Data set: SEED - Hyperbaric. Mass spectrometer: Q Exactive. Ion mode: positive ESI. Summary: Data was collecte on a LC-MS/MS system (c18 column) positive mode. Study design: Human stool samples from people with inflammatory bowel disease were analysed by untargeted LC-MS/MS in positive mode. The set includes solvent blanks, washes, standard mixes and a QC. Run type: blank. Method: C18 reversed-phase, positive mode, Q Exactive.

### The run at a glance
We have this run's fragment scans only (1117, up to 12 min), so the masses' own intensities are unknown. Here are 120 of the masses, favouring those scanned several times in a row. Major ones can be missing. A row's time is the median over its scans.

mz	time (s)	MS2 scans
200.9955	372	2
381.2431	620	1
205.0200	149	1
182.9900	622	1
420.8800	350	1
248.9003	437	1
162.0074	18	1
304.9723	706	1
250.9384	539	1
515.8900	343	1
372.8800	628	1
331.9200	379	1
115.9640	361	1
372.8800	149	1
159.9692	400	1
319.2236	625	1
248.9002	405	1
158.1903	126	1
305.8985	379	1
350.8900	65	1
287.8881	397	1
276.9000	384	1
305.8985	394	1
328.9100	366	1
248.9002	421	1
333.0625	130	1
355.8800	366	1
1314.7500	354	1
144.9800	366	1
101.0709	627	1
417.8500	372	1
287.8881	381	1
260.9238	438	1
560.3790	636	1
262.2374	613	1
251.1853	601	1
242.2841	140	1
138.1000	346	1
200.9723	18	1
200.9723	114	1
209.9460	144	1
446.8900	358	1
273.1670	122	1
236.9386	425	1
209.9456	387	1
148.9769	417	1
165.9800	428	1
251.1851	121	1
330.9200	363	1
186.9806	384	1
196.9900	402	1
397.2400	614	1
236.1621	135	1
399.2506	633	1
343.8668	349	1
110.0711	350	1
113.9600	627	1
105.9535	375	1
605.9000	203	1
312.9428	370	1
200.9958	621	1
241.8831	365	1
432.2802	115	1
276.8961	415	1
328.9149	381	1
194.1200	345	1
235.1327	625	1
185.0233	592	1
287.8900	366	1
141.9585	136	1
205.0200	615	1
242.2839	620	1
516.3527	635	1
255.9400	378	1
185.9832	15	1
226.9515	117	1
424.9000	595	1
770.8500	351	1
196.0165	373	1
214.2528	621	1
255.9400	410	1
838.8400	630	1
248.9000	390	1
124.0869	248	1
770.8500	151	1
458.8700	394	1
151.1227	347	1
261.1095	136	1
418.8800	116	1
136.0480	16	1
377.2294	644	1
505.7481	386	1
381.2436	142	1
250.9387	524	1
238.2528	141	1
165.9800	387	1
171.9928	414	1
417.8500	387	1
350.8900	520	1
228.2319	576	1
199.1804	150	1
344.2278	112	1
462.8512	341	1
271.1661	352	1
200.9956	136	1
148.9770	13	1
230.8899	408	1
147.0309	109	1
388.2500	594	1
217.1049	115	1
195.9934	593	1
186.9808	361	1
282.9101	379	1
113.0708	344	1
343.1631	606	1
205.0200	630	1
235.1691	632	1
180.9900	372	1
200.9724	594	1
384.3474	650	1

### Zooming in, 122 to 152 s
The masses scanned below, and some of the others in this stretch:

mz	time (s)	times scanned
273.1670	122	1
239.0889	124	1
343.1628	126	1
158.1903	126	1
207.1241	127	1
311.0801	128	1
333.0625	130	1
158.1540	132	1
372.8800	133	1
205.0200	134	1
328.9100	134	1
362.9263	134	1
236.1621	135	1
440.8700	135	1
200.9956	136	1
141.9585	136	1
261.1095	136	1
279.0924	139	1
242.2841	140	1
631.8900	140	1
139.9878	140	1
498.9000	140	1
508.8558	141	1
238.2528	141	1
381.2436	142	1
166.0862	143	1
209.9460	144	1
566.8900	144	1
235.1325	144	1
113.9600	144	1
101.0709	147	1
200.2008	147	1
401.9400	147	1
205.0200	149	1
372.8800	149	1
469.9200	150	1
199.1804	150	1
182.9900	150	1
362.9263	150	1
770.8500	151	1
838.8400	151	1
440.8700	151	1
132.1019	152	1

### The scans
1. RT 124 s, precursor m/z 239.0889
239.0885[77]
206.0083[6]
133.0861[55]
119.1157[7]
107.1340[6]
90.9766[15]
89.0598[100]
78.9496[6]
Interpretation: No formula scored well. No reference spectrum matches.

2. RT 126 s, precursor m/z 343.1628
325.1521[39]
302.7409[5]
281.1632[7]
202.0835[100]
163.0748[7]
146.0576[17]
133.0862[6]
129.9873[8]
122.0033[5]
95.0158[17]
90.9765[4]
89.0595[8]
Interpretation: Mass differences fit H2O to 325.1521. Candidate ion formulas, none certain: C17H24N2NaO4+ 0.16. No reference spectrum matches.

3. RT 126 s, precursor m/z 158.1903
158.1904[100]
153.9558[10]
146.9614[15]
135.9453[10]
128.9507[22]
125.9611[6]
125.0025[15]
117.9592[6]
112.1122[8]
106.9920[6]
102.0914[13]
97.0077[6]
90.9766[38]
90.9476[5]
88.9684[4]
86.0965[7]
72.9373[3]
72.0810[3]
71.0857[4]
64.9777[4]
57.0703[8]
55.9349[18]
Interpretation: Likely formula C10H23N ([M+H]+, ion C10H24N+).

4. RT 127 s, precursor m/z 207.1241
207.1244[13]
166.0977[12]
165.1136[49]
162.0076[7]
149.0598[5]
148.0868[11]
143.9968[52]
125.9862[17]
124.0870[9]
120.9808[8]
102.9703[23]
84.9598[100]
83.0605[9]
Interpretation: Tentative composition C10H15N4O+. This spectrum alone may not be enough to confirm it. Much of the strong signal is not assigned to this ion.

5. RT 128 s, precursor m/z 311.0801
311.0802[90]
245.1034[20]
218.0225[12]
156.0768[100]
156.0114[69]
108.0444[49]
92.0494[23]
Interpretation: Putatively Sulfadimethoxine (C12H14N4O4S, [M+H]+): c1cc(S(=O)(=O)Nc2cc(OC)nc(OC)n2)ccc1N Could also be Sulfadoxine (COc1ncnc(NS(=O)(=O)c2ccc(N)cc2)c1OC).
Peak formulas, by exact mass: 92.0494 C6H6N+; 108.0444 C6H6NO+; 156.0114 C6H6NO2S+; 156.0768 C6H10N3O2+; 218.0225 C6H8N3O4S+; 245.1034 C12H13N4O2+; 311.0802 C12H15N4O4S+ precursor

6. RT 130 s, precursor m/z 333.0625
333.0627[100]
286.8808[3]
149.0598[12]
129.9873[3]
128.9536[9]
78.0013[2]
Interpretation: Comes out with scan 5, and together they fit one molecule, C12H14N4O4S, as [M+H]+ there and [M+Na]+ here. [M+Na]+ of C12H14N4O4S, probably Sulfadimethoxine, COc1cc(NS(=O)(=O)c2ccc(N)cc2)nc(OC)n1. Another ion of the same compound would help confirm this.
Peak formulas, by exact mass: 78.0013 CH4NOS+; 149.0598 C9H9O2+; 333.0627 C12H14N4NaO4S+ precursor

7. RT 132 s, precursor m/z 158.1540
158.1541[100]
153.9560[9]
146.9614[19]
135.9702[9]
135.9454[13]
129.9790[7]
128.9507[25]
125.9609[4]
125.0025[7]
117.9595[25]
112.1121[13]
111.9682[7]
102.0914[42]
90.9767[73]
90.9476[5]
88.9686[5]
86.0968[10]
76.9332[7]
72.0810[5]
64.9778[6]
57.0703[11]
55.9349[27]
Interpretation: Likely formula C9H19NO ([M+H]+, ion C9H20NO+). Much of the strong signal is not assigned to this ion.

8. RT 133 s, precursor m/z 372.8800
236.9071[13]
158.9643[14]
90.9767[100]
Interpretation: Reads as inorganic or metal-containing ion.

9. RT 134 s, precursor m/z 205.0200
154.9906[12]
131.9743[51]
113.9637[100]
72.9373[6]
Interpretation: Reads as inorganic or metal-containing ion.

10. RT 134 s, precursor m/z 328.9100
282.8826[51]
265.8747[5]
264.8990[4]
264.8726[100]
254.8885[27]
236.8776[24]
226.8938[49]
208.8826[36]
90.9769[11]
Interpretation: Reads as inorganic or metal-containing ion.

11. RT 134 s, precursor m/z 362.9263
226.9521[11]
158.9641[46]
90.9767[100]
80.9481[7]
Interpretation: Reads as salt cluster ion.

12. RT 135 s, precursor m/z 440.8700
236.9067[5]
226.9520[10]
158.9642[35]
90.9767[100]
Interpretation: Reads as inorganic or metal-containing ion.

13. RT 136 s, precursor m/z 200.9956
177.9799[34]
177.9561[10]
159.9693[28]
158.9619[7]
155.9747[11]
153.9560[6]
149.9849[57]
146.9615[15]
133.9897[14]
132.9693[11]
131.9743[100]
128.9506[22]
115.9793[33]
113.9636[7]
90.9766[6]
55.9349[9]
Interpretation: Reads as inorganic or metal-containing ion.

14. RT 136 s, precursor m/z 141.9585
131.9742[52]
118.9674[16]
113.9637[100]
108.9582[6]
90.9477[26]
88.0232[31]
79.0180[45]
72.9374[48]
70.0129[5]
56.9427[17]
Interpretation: Reads as inorganic or metal-containing ion.

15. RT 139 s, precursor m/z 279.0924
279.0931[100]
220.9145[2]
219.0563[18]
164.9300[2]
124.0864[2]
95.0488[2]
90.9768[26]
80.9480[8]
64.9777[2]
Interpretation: The ion is C18H16OP+. This scan alone may not settle the call.

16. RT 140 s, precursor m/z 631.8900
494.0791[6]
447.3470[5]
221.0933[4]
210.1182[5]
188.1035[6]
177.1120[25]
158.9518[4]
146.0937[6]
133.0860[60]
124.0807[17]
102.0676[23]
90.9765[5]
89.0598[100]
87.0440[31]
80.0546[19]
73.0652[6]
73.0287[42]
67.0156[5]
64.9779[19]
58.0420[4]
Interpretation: No formula scored well. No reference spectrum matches.

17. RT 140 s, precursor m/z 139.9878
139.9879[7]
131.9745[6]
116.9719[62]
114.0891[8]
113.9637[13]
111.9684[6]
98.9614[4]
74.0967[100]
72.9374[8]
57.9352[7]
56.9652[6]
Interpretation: Reads as inorganic or metal-containing ion.

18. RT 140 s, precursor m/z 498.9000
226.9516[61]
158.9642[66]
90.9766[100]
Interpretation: Reads as salt cluster ion.

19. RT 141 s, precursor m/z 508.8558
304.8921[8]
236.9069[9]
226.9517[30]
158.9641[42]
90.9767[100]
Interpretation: Reads as inorganic or metal-containing ion.

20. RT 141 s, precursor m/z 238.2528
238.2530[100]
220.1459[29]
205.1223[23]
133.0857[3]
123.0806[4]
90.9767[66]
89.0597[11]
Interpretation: Tentative composition C16H32N+. Another ion of the same compound would help confirm this. Much of the strong signal is not assigned to this ion.

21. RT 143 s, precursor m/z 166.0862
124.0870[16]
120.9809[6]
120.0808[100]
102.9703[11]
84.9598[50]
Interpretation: Likely Phenylalanine, NC(Cc1ccccc1)C(=O)O or a close isomer (C9H11NO2, [M+H]+). Class: Carboxylic acids and derivatives.
Peak formulas, by exact mass: 120.0808 C8H10N+
Ranked candidates for C9H11NO2 [M+H]+: Phenylalanine, NC(Cc1ccccc1)C(=O)O 44%; other 56%

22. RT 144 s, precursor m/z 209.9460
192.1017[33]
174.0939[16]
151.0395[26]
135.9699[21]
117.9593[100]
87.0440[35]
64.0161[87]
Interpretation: Reads as inorganic or metal-containing ion.

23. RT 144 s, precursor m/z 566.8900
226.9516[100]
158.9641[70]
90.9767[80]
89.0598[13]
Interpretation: Reads as salt cluster ion.

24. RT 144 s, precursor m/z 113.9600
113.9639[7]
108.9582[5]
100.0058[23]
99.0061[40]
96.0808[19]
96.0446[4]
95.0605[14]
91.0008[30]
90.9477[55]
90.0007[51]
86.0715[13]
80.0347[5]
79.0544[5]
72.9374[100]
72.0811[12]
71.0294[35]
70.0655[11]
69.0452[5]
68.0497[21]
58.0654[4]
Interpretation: No formula scored well. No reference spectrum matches.

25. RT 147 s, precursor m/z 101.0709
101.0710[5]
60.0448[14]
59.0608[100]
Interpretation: Likely formula C4H8N2O ([M+H]+, ion C4H9N2O+). Class: Carboxylic acids and derivatives.
Peak formulas, by exact mass: 59.0608 C2H7N2+; 60.0448 C2H6NO+; 101.0710 C4H9N2O+ precursor
Ranked candidates for C4H8N2O [M+H]+: N-(1-aminoethylidene)acetamide, CC(=O)N=C(C)N 10%; N-(methyliminomethyl)acetamide, CN=CNC(C)=O 5%; other 85%

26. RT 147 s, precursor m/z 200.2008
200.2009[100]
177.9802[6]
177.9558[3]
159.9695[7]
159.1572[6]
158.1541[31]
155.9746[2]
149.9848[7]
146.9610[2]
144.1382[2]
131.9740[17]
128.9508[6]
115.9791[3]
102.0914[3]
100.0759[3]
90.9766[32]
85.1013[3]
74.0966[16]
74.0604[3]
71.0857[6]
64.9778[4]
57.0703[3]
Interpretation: Likely formula C12H25NO ([M+H]+, ion C12H26NO+).

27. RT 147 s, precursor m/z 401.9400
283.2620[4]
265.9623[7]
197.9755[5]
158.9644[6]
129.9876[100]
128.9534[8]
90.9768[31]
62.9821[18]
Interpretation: Reads as inorganic or metal-containing ion.

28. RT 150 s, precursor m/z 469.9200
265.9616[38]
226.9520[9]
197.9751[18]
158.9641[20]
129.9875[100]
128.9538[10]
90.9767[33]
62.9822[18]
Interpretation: Reads as inorganic or metal-containing ion.

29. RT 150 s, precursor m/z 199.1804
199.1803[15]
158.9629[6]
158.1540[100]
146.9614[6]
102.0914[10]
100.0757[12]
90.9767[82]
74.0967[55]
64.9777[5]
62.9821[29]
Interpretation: Tentative composition C11H23N2O+.
Peak formulas, by exact mass: 74.0967 C4H12N+; 100.0757 C5H10NO+; 102.0914 C5H12NO+; 158.1540 C9H20NO+; 199.1803 C11H23N2O+ precursor

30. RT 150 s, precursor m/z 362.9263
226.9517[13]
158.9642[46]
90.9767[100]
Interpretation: Reads as salt cluster ion.

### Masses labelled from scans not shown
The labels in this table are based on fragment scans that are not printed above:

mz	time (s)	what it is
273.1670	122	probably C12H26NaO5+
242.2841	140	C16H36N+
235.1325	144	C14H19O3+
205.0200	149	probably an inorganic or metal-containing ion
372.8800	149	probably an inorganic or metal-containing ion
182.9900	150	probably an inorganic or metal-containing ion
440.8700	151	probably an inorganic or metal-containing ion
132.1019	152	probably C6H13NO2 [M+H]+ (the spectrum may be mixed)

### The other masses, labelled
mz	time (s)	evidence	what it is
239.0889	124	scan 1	unknown
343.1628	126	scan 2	unknown
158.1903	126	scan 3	probably C10H23N [M+H]+
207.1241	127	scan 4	tentatively C10H15N4O+ (the spectrum may be mixed)
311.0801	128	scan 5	putatively Sulfadimethoxine or an isomer, C12H14N4O4S [M+H]+, often an added standard
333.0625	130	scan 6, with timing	probably [M+Na]+ of the molecule that gives 311.0801 (putatively Sulfadimethoxine or an isomer), often an added standard
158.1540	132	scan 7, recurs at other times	probably C9H19NO [M+H]+ (the spectrum may be mixed) (perhaps background, or a peak's tail)
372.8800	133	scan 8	probably an inorganic or metal-containing ion
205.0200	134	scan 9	probably an inorganic or metal-containing ion
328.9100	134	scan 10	probably an inorganic or metal-containing ion
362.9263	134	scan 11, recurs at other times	probably a salt cluster ion (perhaps background, or a peak's tail)
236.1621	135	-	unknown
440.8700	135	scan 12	probably an inorganic or metal-containing ion
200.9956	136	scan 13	probably an inorganic or metal-containing ion
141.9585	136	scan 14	probably an inorganic or metal-containing ion
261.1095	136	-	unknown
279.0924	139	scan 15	probably C18H16OP+
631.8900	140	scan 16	unknown
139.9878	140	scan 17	probably an inorganic or metal-containing ion
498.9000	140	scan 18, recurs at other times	probably a salt cluster ion (perhaps background, or a peak's tail)
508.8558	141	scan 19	probably an inorganic or metal-containing ion
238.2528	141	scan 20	tentatively C16H32N+ (the spectrum may be mixed)
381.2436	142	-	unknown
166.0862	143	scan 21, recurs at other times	likely Phenylalanine or an isomer, C9H11NO2 [M+H]+ (perhaps background, or a peak's tail)
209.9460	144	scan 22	probably an inorganic or metal-containing ion
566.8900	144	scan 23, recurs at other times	probably a salt cluster ion (perhaps background, or a peak's tail)
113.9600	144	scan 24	unknown
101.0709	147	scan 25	probably C4H8N2O [M+H]+
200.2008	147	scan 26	probably C12H25NO [M+H]+
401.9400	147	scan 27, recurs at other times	probably an inorganic or metal-containing ion (perhaps background, or a peak's tail)
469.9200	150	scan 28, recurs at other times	probably an inorganic or metal-containing ion (perhaps background, or a peak's tail)
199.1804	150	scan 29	tentatively C11H23N2O+
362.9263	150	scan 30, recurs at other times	probably a salt cluster ion (perhaps background, or a peak's tail)
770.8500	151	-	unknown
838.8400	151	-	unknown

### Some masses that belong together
- At 128 s, 2 masses probably come from one molecule, putatively Sulfadimethoxine or an isomer (C12H14N4O4S), often an added standard: 311.0801 [M+H]+ and 333.0625 [M+Na]+.